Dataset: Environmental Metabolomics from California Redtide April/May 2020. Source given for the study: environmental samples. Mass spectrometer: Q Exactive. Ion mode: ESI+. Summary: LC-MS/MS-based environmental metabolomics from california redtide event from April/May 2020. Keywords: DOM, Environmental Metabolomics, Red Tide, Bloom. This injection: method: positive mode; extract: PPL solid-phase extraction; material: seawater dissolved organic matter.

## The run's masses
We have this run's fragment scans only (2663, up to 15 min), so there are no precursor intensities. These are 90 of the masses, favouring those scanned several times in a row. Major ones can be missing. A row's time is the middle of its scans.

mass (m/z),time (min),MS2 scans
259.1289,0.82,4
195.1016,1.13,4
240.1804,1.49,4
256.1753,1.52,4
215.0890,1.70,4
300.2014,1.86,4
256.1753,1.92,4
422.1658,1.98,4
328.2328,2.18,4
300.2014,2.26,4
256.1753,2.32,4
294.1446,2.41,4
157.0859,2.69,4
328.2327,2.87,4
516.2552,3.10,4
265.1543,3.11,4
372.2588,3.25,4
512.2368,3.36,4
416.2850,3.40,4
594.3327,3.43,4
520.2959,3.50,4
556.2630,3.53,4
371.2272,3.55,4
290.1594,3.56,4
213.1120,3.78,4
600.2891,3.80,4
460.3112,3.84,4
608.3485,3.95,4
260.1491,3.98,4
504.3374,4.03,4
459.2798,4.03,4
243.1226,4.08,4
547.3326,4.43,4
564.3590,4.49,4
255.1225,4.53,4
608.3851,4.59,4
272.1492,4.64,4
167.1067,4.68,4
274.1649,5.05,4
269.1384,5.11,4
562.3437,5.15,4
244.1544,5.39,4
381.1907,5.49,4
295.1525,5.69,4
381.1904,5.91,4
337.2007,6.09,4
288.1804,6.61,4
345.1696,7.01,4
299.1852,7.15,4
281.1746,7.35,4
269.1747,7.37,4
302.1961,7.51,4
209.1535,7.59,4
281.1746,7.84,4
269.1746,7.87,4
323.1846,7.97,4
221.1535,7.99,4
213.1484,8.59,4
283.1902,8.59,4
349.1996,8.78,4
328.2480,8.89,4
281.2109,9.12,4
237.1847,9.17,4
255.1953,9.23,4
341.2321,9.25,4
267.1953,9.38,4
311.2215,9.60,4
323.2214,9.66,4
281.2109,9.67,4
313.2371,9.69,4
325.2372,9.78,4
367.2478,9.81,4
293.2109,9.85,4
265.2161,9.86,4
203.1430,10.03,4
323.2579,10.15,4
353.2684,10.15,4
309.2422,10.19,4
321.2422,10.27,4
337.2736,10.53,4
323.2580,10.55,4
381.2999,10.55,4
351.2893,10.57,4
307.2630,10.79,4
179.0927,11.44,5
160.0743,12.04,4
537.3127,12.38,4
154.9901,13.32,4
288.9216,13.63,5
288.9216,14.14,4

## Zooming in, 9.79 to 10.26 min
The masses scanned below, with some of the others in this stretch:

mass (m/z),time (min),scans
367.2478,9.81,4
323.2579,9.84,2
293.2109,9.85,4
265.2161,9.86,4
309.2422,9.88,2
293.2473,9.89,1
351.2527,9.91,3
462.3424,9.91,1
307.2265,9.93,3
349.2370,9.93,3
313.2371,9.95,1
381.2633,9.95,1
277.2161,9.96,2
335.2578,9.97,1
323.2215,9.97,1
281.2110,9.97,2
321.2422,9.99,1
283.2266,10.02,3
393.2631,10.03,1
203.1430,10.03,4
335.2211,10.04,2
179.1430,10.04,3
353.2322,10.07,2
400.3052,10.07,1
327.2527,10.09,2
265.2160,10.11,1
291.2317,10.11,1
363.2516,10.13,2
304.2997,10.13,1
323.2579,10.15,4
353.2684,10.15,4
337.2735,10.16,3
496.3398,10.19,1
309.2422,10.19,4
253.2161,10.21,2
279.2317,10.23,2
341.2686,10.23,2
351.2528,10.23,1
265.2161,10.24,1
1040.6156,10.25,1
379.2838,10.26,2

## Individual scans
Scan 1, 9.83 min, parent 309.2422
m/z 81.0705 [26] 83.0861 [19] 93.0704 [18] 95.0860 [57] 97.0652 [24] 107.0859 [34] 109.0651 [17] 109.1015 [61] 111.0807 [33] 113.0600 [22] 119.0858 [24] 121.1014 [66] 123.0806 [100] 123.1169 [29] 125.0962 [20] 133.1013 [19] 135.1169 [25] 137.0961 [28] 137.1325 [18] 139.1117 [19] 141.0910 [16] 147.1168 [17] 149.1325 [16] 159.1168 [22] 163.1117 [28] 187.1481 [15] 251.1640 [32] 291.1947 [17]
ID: Ion formula C19H33O3+; adduct and structure open. Confidence 1.00.

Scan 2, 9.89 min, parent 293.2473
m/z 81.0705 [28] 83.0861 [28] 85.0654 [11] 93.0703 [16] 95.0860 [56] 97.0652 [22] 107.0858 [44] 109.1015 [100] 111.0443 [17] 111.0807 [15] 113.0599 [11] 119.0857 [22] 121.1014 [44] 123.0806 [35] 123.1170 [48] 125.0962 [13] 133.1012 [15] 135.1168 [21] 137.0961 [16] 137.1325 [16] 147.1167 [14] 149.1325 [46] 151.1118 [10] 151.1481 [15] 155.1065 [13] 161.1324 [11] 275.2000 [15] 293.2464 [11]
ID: Fragment formulas: 109.1015 C8H13+, 95.0860 C7H11+. Ion C19H33O2+, likely [M+H]+ of C19H32O2; structure open. Confidence 0.89. Likely class: Fatty Acyls.

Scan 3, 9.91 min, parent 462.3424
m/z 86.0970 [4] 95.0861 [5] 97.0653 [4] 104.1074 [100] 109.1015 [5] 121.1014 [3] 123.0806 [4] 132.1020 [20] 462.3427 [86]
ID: Peaks explained: 132.1020 C6H14NO2+, 109.1015 C8H13+, 104.1074 C5H14NO+, 97.0653 C6H9O+, 95.0861 C7H11+. Ion formula C24H48NO7+; adduct and structure open. Confidence 0.91.

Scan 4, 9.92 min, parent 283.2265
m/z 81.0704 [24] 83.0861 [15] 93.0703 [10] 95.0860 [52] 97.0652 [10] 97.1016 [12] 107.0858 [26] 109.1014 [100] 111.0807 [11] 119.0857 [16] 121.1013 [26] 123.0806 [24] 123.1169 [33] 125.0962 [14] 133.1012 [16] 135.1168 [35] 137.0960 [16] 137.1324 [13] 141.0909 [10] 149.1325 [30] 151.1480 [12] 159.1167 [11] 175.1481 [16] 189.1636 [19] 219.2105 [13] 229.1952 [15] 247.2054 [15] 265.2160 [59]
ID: Ion formula C17H31O3+; adduct and structure open. Confidence 0.99.

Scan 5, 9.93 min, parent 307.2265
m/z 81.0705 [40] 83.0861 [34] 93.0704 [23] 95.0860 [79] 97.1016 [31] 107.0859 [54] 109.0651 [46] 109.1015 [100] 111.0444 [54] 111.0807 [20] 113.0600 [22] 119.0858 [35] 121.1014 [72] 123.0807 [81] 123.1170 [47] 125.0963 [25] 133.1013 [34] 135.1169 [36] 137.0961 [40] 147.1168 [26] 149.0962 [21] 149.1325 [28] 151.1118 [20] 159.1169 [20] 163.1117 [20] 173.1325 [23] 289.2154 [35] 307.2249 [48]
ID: Peaks explained: 123.1170 C9H15+, 109.1015 C8H13+, 109.0651 C7H9O+, 107.0859 C8H11+, 95.0860 C7H11+, 81.0705 C6H9+. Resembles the [M+H-H2O]+ spectrum of FA 18:3;O2 (m/z 293.2111); the precursor differs by +CH2. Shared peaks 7, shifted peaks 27. Ion formula C19H31O3+. Suggests one more CH2 (methylated form or homolog). The scaffold is a hypothesis.

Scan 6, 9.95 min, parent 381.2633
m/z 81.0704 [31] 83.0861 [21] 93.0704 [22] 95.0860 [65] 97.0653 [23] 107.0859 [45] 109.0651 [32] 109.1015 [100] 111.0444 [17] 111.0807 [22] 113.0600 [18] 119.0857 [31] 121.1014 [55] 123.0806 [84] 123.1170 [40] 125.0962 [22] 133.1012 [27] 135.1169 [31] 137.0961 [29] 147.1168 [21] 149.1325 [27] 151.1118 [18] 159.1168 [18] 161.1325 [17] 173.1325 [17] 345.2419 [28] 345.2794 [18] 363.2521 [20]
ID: Assigned product ions: 123.1170 C9H15+, 109.1015 C8H13+, 107.0859 C8H11+, 95.0860 C7H11+. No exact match. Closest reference: Muronic acid, C=C1C(=O)OC(CCCCCCCCCCCCCC(C)=O)C1C(=O)O ([M+H]+ 367.2479), shifted by +14.0157 (+CH2). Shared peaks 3, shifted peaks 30. Formula C22H36O5, [M+H]+. The scaffold is a hypothesis.

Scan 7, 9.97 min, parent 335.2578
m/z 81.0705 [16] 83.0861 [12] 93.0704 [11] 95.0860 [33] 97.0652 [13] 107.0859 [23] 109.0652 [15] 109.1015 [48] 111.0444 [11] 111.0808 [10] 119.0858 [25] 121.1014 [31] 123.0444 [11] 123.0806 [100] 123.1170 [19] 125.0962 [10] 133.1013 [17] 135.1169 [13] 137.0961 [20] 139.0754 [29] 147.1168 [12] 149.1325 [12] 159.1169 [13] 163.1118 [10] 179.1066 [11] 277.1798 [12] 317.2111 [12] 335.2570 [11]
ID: Assigned ions: 139.0754 C8H11O2+, 123.1170 C9H15+, 119.0858 C9H11+, 109.1015 C8H13+, 107.0859 C8H11+, 95.0860 C7H11+. Ion formula C21H35O3+; adduct and structure open. Confidence 0.98.

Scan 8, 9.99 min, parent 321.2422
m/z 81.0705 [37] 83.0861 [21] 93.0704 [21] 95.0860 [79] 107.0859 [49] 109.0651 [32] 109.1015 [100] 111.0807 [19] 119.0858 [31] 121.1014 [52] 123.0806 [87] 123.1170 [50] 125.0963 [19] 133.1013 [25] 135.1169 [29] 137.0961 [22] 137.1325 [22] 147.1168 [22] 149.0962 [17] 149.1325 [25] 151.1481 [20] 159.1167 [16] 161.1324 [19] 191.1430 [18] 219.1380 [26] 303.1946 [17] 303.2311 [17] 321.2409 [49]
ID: Ion formula C20H33O3+; adduct and structure open. Confidence 1.00.

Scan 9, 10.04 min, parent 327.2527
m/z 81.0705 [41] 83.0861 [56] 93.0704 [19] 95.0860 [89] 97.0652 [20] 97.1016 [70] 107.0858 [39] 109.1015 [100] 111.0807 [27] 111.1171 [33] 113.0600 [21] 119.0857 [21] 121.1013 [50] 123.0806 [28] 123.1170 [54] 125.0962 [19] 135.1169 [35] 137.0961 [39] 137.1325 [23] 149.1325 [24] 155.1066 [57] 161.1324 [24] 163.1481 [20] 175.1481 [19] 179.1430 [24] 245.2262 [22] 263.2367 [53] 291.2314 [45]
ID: Fragment formulas: 109.1015 C8H13+, 97.1016 C7H13+, 95.0860 C7H11+. Ion C19H35O4+, likely [M+H]+ of C19H34O4; structure open. Confidence 0.84.

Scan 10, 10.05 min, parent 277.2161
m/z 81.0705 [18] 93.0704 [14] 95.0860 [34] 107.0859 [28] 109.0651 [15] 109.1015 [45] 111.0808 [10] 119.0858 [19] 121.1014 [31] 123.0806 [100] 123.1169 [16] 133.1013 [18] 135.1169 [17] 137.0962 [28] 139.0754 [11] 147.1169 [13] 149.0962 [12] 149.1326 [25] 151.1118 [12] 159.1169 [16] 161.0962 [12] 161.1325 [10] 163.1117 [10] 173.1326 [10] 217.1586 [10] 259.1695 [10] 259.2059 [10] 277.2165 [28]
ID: Peaks explained: 109.1015 C8H13+, 107.0859 C8H11+, 95.0860 C7H11+. Ion formula C18H29O2+; adduct and structure open. Confidence 1.00.

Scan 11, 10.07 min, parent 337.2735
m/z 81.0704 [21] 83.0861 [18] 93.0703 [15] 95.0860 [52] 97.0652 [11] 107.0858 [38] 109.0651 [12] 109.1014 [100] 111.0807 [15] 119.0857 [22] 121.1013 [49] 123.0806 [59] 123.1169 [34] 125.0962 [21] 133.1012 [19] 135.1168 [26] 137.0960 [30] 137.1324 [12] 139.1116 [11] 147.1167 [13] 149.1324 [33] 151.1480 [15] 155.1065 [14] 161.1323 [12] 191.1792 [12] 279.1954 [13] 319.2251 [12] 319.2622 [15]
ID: Peaks explained: 109.1014 C8H13+, 107.0858 C8H11+, 95.0860 C7H11+. Level 3: related to FA 20:3, with +CH2O (+30.0106 Da). (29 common, 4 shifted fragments) Ion C21H37O3+, neutral C21H36O3. The link is tentative.

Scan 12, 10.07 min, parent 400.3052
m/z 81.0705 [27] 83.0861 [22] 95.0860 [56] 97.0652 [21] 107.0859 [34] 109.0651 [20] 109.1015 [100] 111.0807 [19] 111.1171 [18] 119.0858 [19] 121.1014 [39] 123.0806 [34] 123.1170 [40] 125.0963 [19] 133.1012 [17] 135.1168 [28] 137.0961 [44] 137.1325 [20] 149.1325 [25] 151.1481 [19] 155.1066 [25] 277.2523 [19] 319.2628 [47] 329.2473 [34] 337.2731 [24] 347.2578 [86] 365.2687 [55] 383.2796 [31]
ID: Peaks explained: 365.2687 C22H37O4+, 123.1170 C9H15+, 109.1015 C8H13+, 95.0860 C7H11+. Ion C22H42NO5+, likely [M+NH4]+ of C22H38O5; structure open. Confidence 0.96.

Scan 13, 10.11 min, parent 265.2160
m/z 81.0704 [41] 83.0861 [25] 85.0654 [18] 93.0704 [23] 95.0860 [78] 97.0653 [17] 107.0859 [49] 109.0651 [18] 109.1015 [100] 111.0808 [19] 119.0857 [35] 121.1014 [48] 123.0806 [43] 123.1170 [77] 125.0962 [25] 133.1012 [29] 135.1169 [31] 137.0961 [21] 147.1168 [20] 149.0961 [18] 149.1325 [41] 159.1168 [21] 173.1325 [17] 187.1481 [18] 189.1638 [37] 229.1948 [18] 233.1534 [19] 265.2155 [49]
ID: Assigned product ions: 109.1015 C8H13+, 95.0860 C7H11+. Ion formula C17H29O2+; adduct and structure open. Confidence 0.99.

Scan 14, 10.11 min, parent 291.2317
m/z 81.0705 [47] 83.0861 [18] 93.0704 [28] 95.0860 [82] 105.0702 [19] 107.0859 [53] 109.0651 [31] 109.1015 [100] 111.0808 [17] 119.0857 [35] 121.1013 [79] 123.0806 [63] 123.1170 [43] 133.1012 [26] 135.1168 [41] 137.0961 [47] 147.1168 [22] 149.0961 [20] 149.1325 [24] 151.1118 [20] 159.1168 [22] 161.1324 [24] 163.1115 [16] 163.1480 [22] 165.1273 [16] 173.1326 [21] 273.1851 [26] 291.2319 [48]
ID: Comes out with scan 9, and together they fit one molecule, C19H34O4, as [M+H]+ there and [M+H-2H2O]+ here. The ion is then C19H31O2+.

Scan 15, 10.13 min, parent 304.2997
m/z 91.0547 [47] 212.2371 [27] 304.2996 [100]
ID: Fragment formulas: 212.2371 C14H30N+, 91.0547 C7H7+. [M]+ of C21H38N: Benzododecinium, CCCCCCCCCCCC[N+](C)(C)Cc1ccccc1, or an isomer much like it. Confidence 0.97. Likely class: Benzene and substituted derivatives.

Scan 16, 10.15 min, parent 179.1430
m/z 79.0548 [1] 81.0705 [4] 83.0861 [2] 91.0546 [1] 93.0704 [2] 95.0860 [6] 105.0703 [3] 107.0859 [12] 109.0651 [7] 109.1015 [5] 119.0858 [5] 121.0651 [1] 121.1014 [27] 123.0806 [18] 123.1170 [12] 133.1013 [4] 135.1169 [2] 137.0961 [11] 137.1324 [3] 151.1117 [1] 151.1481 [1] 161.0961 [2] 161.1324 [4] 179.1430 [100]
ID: Assigned ions: 123.1170 C9H15+, 109.0651 C7H9O+, 107.0859 C8H11+. Ion formula C12H19O+; adduct and structure open. Confidence 1.00.

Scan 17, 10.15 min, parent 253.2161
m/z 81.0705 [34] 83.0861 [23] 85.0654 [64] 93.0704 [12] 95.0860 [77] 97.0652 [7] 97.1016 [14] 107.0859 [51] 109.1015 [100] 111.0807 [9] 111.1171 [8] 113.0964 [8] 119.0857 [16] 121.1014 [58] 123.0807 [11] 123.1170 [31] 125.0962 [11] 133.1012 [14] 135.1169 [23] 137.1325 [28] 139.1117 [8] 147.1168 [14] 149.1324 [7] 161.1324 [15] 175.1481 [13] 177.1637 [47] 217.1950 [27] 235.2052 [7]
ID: Peaks explained: 109.1015 C8H13+, 95.0860 C7H11+. Ion formula C16H29O2+; adduct and structure open. Confidence 0.98.

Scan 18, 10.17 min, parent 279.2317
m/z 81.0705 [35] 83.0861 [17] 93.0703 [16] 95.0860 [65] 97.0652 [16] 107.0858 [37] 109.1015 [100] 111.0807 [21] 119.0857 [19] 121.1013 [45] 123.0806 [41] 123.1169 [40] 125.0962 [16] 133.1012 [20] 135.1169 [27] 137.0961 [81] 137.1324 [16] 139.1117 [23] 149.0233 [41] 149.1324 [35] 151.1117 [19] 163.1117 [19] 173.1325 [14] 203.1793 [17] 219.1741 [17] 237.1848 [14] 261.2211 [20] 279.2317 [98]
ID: Assigned product ions: 149.1324 C11H17+, 123.1169 C9H15+, 109.1015 C8H13+, 107.0858 C8H11+, 95.0860 C7H11+, 81.0705 C6H9+. Ion formula C18H31O2+; adduct and structure open. Confidence 0.99.

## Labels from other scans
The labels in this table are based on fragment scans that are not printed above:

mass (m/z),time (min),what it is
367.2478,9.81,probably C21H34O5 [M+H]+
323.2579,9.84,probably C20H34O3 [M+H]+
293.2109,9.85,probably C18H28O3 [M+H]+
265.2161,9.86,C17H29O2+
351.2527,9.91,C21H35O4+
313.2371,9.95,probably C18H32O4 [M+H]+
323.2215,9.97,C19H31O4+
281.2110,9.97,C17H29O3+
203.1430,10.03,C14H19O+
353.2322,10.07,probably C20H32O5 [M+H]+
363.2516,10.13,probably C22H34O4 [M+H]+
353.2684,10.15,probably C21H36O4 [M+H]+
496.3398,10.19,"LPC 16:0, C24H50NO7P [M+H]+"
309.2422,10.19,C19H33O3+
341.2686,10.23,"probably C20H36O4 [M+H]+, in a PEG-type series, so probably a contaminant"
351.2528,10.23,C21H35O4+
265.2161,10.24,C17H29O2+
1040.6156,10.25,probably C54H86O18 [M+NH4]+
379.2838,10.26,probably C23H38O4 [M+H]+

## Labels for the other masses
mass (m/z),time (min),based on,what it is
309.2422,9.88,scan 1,C19H33O3+
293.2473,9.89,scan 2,probably C19H32O2 [M+H]+
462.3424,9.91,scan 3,C24H48NO7+
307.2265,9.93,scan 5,C19H31O3+
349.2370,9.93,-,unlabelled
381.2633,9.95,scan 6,probably C22H36O5 [M+H]+
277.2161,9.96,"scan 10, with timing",probably [M+H-2H2O]+ of the molecule that gives 313.2371 (C18H32O4)
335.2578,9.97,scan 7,C21H35O3+
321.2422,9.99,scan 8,C20H33O3+
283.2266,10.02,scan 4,C17H31O3+
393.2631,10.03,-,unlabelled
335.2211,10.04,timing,probably [M+H-H2O]+ of the molecule that gives 353.2322 (C20H32O5)
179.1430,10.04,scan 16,C12H19O+
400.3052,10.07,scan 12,probably C22H38O5 [M+NH4]+
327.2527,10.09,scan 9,probably C19H34O4 [M+H]+
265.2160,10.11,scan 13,C17H29O2+
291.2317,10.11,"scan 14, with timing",probably [M+H-2H2O]+ of the molecule that gives 327.2527 (C19H34O4)
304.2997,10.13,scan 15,"Benzododecinium or an isomer, C21H38N [M]+, usually a lab contaminant"
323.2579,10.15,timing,"probably [M+H-H2O]+ of the molecule that gives 341.2686 (C20H36O4), in a PEG-type series, so probably a contaminant"
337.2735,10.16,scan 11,C21H37O3+
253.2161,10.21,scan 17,"C16H29O2+, in a PEG-type series, so probably a contaminant"
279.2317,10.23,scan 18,C18H31O2+

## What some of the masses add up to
- At 9.95 min, 2 masses probably come from one molecule, C18H32O4: 313.2371 [M+H]+ and 277.2161 [M+H-2H2O]+.
- At 10.07 min, 2 masses probably come from one molecule, C20H32O5: 353.2322 [M+H]+ and 335.2211 [M+H-H2O]+.
- At 10.09 min, 2 masses probably come from one molecule, C19H34O4: 327.2527 [M+H]+ and 291.2317 [M+H-2H2O]+.
- At 10.23 min, 2 masses probably come from one molecule, C20H36O4, in a PEG-type series, so probably a contaminant: 341.2686 [M+H]+ and 323.2579 [M+H-H2O]+.